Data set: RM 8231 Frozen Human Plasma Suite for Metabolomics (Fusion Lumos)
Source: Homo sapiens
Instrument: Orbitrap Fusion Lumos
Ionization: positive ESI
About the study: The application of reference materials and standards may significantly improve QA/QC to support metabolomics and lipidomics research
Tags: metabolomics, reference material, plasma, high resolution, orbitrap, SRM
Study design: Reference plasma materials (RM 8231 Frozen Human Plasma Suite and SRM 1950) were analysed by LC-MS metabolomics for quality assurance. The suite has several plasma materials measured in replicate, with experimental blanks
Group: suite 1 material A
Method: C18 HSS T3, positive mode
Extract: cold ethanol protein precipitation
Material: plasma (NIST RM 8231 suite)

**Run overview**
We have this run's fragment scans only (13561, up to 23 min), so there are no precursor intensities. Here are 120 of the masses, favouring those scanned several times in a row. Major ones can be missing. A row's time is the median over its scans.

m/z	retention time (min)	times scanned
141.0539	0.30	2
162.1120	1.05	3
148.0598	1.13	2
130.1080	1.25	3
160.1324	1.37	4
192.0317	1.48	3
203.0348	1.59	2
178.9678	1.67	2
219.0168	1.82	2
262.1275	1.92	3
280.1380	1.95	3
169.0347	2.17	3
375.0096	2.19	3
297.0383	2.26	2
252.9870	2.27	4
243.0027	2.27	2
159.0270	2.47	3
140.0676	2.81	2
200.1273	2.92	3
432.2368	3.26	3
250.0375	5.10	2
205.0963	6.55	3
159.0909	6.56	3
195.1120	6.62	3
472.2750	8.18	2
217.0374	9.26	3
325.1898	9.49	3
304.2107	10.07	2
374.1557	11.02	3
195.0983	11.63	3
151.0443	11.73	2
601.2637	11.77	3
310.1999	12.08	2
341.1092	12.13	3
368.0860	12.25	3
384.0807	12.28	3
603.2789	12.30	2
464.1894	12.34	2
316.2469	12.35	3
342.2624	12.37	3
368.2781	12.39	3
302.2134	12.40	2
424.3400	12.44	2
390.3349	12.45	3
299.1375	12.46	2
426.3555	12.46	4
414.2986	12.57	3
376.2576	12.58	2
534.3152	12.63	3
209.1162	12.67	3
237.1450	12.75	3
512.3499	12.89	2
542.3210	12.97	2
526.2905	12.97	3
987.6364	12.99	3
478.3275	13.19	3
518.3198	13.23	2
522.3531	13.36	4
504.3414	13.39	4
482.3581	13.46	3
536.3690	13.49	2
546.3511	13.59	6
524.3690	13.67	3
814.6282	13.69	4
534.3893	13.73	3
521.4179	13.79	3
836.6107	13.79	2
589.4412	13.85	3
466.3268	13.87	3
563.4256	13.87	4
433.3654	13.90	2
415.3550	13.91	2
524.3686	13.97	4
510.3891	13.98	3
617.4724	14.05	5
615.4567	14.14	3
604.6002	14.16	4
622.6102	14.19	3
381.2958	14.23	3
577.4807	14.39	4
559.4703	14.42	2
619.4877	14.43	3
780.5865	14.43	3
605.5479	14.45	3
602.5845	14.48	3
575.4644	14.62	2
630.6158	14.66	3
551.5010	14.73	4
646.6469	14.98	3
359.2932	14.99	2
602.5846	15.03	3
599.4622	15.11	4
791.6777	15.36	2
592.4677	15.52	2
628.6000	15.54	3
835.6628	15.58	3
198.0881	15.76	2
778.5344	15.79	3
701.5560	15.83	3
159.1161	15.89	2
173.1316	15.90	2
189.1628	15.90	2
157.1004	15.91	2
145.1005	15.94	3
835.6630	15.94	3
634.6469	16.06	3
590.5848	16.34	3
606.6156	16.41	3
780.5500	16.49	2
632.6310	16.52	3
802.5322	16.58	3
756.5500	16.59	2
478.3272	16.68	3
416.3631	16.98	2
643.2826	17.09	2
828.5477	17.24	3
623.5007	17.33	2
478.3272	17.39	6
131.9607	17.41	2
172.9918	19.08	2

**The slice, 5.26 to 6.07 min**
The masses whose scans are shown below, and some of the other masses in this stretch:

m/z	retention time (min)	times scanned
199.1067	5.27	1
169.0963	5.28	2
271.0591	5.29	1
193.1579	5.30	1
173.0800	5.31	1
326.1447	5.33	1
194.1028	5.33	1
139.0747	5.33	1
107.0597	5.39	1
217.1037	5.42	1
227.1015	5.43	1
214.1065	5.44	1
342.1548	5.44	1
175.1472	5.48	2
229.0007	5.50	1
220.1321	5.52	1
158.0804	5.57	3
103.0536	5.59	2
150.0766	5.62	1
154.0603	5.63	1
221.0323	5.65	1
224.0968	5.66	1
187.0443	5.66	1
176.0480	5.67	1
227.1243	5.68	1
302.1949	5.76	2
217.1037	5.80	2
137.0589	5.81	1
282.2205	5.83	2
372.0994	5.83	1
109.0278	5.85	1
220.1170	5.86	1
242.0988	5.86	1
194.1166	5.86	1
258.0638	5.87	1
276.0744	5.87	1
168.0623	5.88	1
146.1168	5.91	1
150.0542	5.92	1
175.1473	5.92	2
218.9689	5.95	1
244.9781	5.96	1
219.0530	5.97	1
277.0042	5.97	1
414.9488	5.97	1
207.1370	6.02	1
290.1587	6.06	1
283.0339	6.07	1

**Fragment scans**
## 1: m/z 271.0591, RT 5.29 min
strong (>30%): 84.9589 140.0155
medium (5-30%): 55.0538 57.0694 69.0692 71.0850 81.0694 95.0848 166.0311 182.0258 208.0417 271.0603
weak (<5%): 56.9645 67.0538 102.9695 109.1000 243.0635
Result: Low-mass fragments fit 81.0694 C6H9+, 71.0850 C5H11+, 69.0692 C5H9+, 57.0694 C4H9+, 55.0538 C4H7+. No formula scored well. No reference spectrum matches.

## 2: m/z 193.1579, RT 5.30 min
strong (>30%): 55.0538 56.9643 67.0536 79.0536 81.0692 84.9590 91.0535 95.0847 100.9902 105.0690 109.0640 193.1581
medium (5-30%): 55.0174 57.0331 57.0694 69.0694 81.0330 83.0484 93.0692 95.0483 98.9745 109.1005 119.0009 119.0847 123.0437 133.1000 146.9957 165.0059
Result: The ion is C13H21O+.
Peak formulas, by exact mass: 193.1581 precursor | 133.1000 C10H13+ (loss of C3H8O) | 119.0847 C9H11+ (loss of C4H10O) | 109.1005 C8H13+ (loss of C5H8O) | 109.0640 C7H9O+ (loss of C6H12) | 105.0690 C8H9+ (loss of C5H12O) | 95.0847 C7H11+ (loss of C6H10O) | 95.0483 C6H7O+ (loss of C7H14) | 93.0692 C7H9+ (loss of C6H12O) | 91.0535 C7H7+ (loss of C6H14O) | 83.0484 C5H7O+ (loss of C8H14) | 81.0692 C6H9+ (loss of C7H12O) | 81.0330 C5H5O+ (loss of C8H16) | 79.0536 C6H7+ (loss of C7H14O) | 69.0694 C5H9+ (loss of C8H12O) | 67.0536 C5H7+ (loss of C8H14O) | 57.0694 C4H9+ (loss of C9H12O) | 57.0331 C3H5O+ (loss of C10H16) | 55.0538 C4H7+ (loss of C9H14O) | 55.0174 C3H3O+ (loss of C10H18)

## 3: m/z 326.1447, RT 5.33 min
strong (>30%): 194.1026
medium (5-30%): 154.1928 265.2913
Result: Ion formula probably C13H20N5O5+.
Possible structures for C13H19N5O5 [M+H]+ (probability): OCCCNc1ncnc2c1ncn2C1OC(CO)C(O)C1O (0.24) | something else (0.76)
Peak formulas, by exact mass: 194.1026 C8H12N5O+ (loss of C5H8O4)

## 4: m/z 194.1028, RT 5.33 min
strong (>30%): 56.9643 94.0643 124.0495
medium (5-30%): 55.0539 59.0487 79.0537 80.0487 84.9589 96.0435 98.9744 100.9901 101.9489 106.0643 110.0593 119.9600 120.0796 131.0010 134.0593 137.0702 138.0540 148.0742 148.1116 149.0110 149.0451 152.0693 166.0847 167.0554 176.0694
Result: Low-mass fragments fit 152.0693 C8H10NO2+, 148.1116 C10H14N+, 138.0540 C7H8NO2+, 137.0702 C7H9N2O+, 124.0495 C5H6N3O+, 120.0796 C8H10N+, 59.0487 C3H7O+, 55.0539 C4H7+. No formula scored well. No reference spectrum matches.

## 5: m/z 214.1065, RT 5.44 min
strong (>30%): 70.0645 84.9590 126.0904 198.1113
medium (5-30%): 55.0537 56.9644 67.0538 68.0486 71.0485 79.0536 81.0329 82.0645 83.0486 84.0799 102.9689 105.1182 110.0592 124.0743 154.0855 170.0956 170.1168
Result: The ion is C10H16NO4+.
Peak formulas, by exact mass: 170.1168 C9H16NO2+ (loss of CO2) | 154.0855 C8H12NO2+ (loss of C2H4O2) | 126.0904 C7H12NO+ (loss of C3H4O3) | 124.0743 C7H10NO+ (loss of C3H6O3) | 110.0592 C6H8NO+ (loss of C4H8O3) | 84.0799 C5H10N+ (loss of C5H6O4) | 83.0486 C5H7O+ (loss of C5H9NO3) | 82.0645 C5H8N+ (loss of C5H8O4) | 81.0329 C5H5O+ (loss of C5H11NO3) | 79.0536 C6H7+ (loss of C4H9NO4) | 71.0485 C4H7O+ (loss of C6H9NO3) | 70.0645 C4H8N+ (loss of C6H8O4) | 68.0486 C4H6N+ (loss of C6H10O4) | 67.0538 C5H7+ (loss of C5H9NO4) | 55.0537 C4H7+ (loss of C6H9NO4)

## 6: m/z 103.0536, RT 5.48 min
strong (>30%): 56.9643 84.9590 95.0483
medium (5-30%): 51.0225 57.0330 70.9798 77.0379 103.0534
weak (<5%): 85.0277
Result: The ion is C8H7+. May be an in-source fragment. Some main peaks are unassigned, so the spectrum may be mixed.

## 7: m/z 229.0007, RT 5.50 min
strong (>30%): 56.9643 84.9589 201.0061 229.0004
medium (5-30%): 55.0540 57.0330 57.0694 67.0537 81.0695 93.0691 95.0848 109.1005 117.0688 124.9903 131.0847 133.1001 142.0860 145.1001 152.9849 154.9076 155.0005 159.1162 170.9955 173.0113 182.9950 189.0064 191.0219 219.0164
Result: Neutral losses: CO to 201.0061, CH2O2 to 182.9950, C2H2O3 to 155.0005. Low-mass fragments fit 57.0330 C3H5O+. No formula scored well. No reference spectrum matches.

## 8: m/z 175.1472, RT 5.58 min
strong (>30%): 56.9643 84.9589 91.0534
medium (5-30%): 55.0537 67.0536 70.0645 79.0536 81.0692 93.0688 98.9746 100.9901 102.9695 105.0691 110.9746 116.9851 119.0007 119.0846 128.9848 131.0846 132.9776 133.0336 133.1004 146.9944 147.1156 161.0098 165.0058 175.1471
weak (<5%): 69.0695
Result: The ion is C13H19+. Some main peaks are unassigned, so the spectrum may be mixed.

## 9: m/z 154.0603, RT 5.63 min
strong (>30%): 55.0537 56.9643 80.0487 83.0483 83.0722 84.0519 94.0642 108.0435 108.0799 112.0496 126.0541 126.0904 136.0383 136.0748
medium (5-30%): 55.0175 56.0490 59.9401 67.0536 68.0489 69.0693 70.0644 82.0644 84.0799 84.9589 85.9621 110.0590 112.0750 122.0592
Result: C6H8N3O2+; most likely C6H7N3O2 as [M+H]+. No structure assigned.

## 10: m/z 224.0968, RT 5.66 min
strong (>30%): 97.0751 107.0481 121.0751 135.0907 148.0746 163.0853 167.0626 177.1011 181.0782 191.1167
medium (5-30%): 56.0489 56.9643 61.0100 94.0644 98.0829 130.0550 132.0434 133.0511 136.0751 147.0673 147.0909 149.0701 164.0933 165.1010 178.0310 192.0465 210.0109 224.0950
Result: Low-mass fragments fit 165.1010 C9H13N2O+, 147.0909 C9H11N2+, 135.0907 C8H11N2+, 121.0751 C7H9N2+, 97.0751 C5H9N2+. No formula scored well. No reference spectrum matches.

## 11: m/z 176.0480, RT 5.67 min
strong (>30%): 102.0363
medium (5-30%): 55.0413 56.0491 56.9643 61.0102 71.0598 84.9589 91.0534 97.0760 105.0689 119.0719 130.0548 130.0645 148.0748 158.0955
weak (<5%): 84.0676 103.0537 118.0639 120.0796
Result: Low-mass fragments fit 71.0598 C3H7N2+, 56.0491 C3H6N+. No formula scored well. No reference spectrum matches.

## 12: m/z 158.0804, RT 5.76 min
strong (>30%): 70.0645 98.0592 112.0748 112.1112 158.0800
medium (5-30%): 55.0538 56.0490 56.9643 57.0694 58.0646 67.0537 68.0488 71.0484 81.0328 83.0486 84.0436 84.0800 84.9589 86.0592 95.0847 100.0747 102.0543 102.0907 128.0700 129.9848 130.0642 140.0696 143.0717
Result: C7H12NO3+; most likely C7H11NO3 as [M+H]+. No structure assigned.
Peak formulas, by exact mass: 158.0800 precursor | 140.0696 C7H10NO2+ (loss of H2O) | 128.0700 C6H10NO2+ (loss of CH2O) | 112.0748 C6H10NO+ (loss of CH2O2) | 102.0907 C5H12NO+ (loss of C2O2) | 102.0543 C4H8NO2+ (loss of C3H4O) | 100.0747 C5H10NO+ (loss of C2H2O2) | 98.0592 C5H8NO+ (loss of C2H4O2) | 86.0592 C4H8NO+ (loss of C3H4O2) | 84.0800 C5H10N+ (loss of C2H2O3) | 84.0436 C4H6NO+ (loss of C3H6O2) | 83.0486 C5H7O+ (loss of C2H5NO2) | 81.0328 C5H5O+ (loss of C2H7NO2) | 71.0484 C4H7O+ (loss of C3H5NO2) | 70.0645 C4H8N+ (loss of C3H4O3) | 68.0488 C4H6N+ (loss of C3H6O3) | 67.0537 C5H7+ (loss of C2H5NO3) | 58.0646 C3H8N+ (loss of C4H4O3) | 57.0694 C4H9+ (loss of C3H3NO3) | 56.0490 C3H6N+ (loss of C4H6O3) | 55.0538 C4H7+ (loss of C3H5NO3)

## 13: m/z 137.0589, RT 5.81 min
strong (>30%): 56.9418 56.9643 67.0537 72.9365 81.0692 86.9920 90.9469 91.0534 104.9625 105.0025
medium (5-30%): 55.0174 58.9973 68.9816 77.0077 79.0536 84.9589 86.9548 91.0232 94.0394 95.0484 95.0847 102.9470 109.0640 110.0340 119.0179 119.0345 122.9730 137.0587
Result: Ion formula probably C8H9O2+. This ion alone may not settle the call. Some main peaks are unassigned, so the spectrum may be mixed.

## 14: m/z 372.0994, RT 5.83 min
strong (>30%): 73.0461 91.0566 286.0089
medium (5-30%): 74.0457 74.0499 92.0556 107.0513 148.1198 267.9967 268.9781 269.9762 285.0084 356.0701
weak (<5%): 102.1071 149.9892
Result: Reads as siloxane background ion. This scan alone may not settle the call.

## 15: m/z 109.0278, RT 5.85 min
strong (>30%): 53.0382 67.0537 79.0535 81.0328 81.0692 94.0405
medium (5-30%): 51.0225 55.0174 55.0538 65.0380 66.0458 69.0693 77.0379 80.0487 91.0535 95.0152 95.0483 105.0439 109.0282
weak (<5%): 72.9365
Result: Ion formula probably C6H5O2+. Some main peaks are unassigned, so the spectrum may be mixed.

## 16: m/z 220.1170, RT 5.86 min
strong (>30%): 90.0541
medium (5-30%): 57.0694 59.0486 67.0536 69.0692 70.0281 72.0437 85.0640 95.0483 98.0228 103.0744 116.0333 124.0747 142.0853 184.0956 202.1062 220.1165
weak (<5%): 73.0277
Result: [M+H]+ of pantothenic acid (C9H17NO5); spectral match. CC(C)(CO)C(O)C(=O)NCCC(=O)O. Class: Organic oxygen compounds > Organooxygen compounds.
Peak formulas, by exact mass: 220.1165 precursor | 202.1062 C9H16NO4+ (loss of H2O) | 184.0956 C9H14NO3+ (loss of 2 H2O) | 142.0853 C7H12NO2+ (loss of C2H6O3) | 124.0747 C7H10NO+ | 116.0333 C4H6NO3+ from *C(=O)NCCC(=O)O | 103.0744 C5H11O2+ from *C(O)C(C)(C)CO | 98.0228 C4H4NO2+ | 95.0483 C6H7O+ | 90.0541 C3H8NO2+ (loss of C6H10O3) | 85.0640 C5H9O+ (loss of C4H9NO4) | 73.0277 C3H5O2+ (loss of C6H13NO3) | 72.0437 C3H6NO+ (loss of C6H12O4) | 70.0281 C3H4NO+ (loss of C6H14O4) | 69.0692 C5H9+ (loss of C4H9NO5) | 67.0536 C5H7+ (loss of C4H11NO5) | 59.0486 C3H7O+ (loss of C6H11NO4) | 57.0694 C4H9+ (loss of C5H9NO5)

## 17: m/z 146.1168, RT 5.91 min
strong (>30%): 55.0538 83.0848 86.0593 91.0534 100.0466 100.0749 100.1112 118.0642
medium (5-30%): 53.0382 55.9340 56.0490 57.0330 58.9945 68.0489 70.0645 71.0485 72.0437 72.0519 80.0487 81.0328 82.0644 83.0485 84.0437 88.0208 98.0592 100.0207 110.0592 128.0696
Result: The ion is C7H16NO2+.
Peak formulas, by exact mass: 100.1112 C6H14N+ (loss of CH2O2) | 100.0749 C5H10NO+ (loss of C2H6O) | 98.0592 C5H8NO+ | 86.0593 C4H8NO+ (loss of C3H8O) | 84.0437 C4H6NO+ | 83.0848 C6H11+ (loss of CH5NO2) | 83.0485 C5H7O+ | 82.0644 C5H8N+ | 80.0487 C5H6N+ | 72.0437 C3H6NO+ (loss of C4H10O) | 71.0485 C4H7O+ (loss of C3H9NO) | 70.0645 C4H8N+ (loss of C3H8O2) | 68.0489 C4H6N+ | 57.0330 C3H5O+ (loss of C4H11NO) | 56.0490 C3H6N+ (loss of C4H10O2) | 55.0538 C4H7+ (loss of C3H9NO2) | 53.0382 C4H5+

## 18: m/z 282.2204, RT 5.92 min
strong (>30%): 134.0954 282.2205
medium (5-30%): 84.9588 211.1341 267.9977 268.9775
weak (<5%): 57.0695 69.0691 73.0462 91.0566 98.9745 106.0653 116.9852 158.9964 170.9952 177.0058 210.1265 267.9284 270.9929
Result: The ion is C20H28N+. Class: Benzene and substituted derivatives.
Possible structures for C20H27N [M+H]+ (probability): N-phenyl-4-(2,4,4-trimethylpentan-2-yl)aniline, CC(C)(C)CC(C)(C)c1ccc(Nc2ccccc2)cc1 (0.14) | DBDPA, CC(C)(C)c1ccc(Nc2ccc(C(C)(C)C)cc2)cc1 (0.04) | something else (0.82)
Peak formulas, by exact mass: 282.2205 precursor | 211.1341 C15H17N+• | 210.1265 C15H16N+ (loss of C5H12) | 134.0954 C9H12N+ (loss of C11H16) | 106.0653 C7H8N+ (loss of C13H20) | 69.0691 C5H9+ | 57.0695 C4H9+

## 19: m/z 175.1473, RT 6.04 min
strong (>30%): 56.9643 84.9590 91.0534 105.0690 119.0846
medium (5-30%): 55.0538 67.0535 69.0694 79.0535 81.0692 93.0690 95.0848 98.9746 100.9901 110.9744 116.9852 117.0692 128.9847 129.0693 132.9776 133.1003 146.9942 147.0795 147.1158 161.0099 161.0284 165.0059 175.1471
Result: The ion is C13H19+.

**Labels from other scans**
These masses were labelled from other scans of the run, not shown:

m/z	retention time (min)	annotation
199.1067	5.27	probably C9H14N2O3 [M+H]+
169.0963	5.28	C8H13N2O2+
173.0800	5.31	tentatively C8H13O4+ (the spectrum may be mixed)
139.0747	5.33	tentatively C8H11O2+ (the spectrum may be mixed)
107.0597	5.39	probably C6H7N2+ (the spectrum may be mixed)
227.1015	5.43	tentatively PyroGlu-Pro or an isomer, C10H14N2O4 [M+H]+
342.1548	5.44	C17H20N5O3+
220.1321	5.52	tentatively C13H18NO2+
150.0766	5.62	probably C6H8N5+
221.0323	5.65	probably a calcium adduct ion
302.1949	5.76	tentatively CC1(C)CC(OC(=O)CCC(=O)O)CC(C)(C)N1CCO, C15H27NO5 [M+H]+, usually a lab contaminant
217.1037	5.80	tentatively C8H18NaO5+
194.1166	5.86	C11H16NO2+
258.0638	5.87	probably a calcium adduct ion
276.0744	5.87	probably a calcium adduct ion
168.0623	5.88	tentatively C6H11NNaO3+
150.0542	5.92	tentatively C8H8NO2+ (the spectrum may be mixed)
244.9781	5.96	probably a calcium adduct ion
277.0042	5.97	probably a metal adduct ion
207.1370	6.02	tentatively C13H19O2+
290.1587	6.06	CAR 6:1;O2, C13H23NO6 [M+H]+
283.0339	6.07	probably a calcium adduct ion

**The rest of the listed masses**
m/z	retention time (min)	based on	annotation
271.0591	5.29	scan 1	unknown
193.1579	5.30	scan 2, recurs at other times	C13H21O+ (perhaps background, or a peak's tail)
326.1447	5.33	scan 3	tentatively C13H20N5O5+
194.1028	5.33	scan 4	unknown
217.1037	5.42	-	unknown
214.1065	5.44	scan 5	C10H16NO4+
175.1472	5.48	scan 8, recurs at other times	probably C13H19+ (the spectrum may be mixed) (perhaps background, or a peak's tail)
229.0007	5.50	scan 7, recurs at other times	unknown (perhaps background, or a peak's tail)
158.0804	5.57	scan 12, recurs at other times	probably C7H11NO3 [M+H]+ (perhaps background, or a peak's tail)
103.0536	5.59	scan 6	probably C8H7+ (the spectrum may be mixed)
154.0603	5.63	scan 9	probably C6H7N3O2 [M+H]+
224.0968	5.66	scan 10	unknown
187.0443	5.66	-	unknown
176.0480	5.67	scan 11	unknown
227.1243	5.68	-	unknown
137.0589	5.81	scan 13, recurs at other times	tentatively C8H9O2+ (the spectrum may be mixed) (perhaps background, or a peak's tail)
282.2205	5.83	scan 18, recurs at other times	C20H28N+ (perhaps background, or a peak's tail)
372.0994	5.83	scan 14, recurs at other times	probably a siloxane background ion (perhaps background, or a peak's tail)
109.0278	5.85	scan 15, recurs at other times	tentatively C6H5O2+ (the spectrum may be mixed) (perhaps background, or a peak's tail)
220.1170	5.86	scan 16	putatively pantothenic acid, C9H17NO5 [M+H]+
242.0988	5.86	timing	probably [M+Na]+ of the molecule that gives 220.1170 (putatively pantothenic acid)
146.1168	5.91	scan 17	C7H16NO2+
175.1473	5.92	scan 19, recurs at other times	probably C13H19+ (perhaps background, or a peak's tail)
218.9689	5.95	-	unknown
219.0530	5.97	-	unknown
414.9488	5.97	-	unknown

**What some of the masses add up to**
- At 5.86 min, 2 masses probably come from one molecule, putatively pantothenic acid (C9H17NO5): 220.1170 [M+H]+ and 242.0988 [M+Na]+.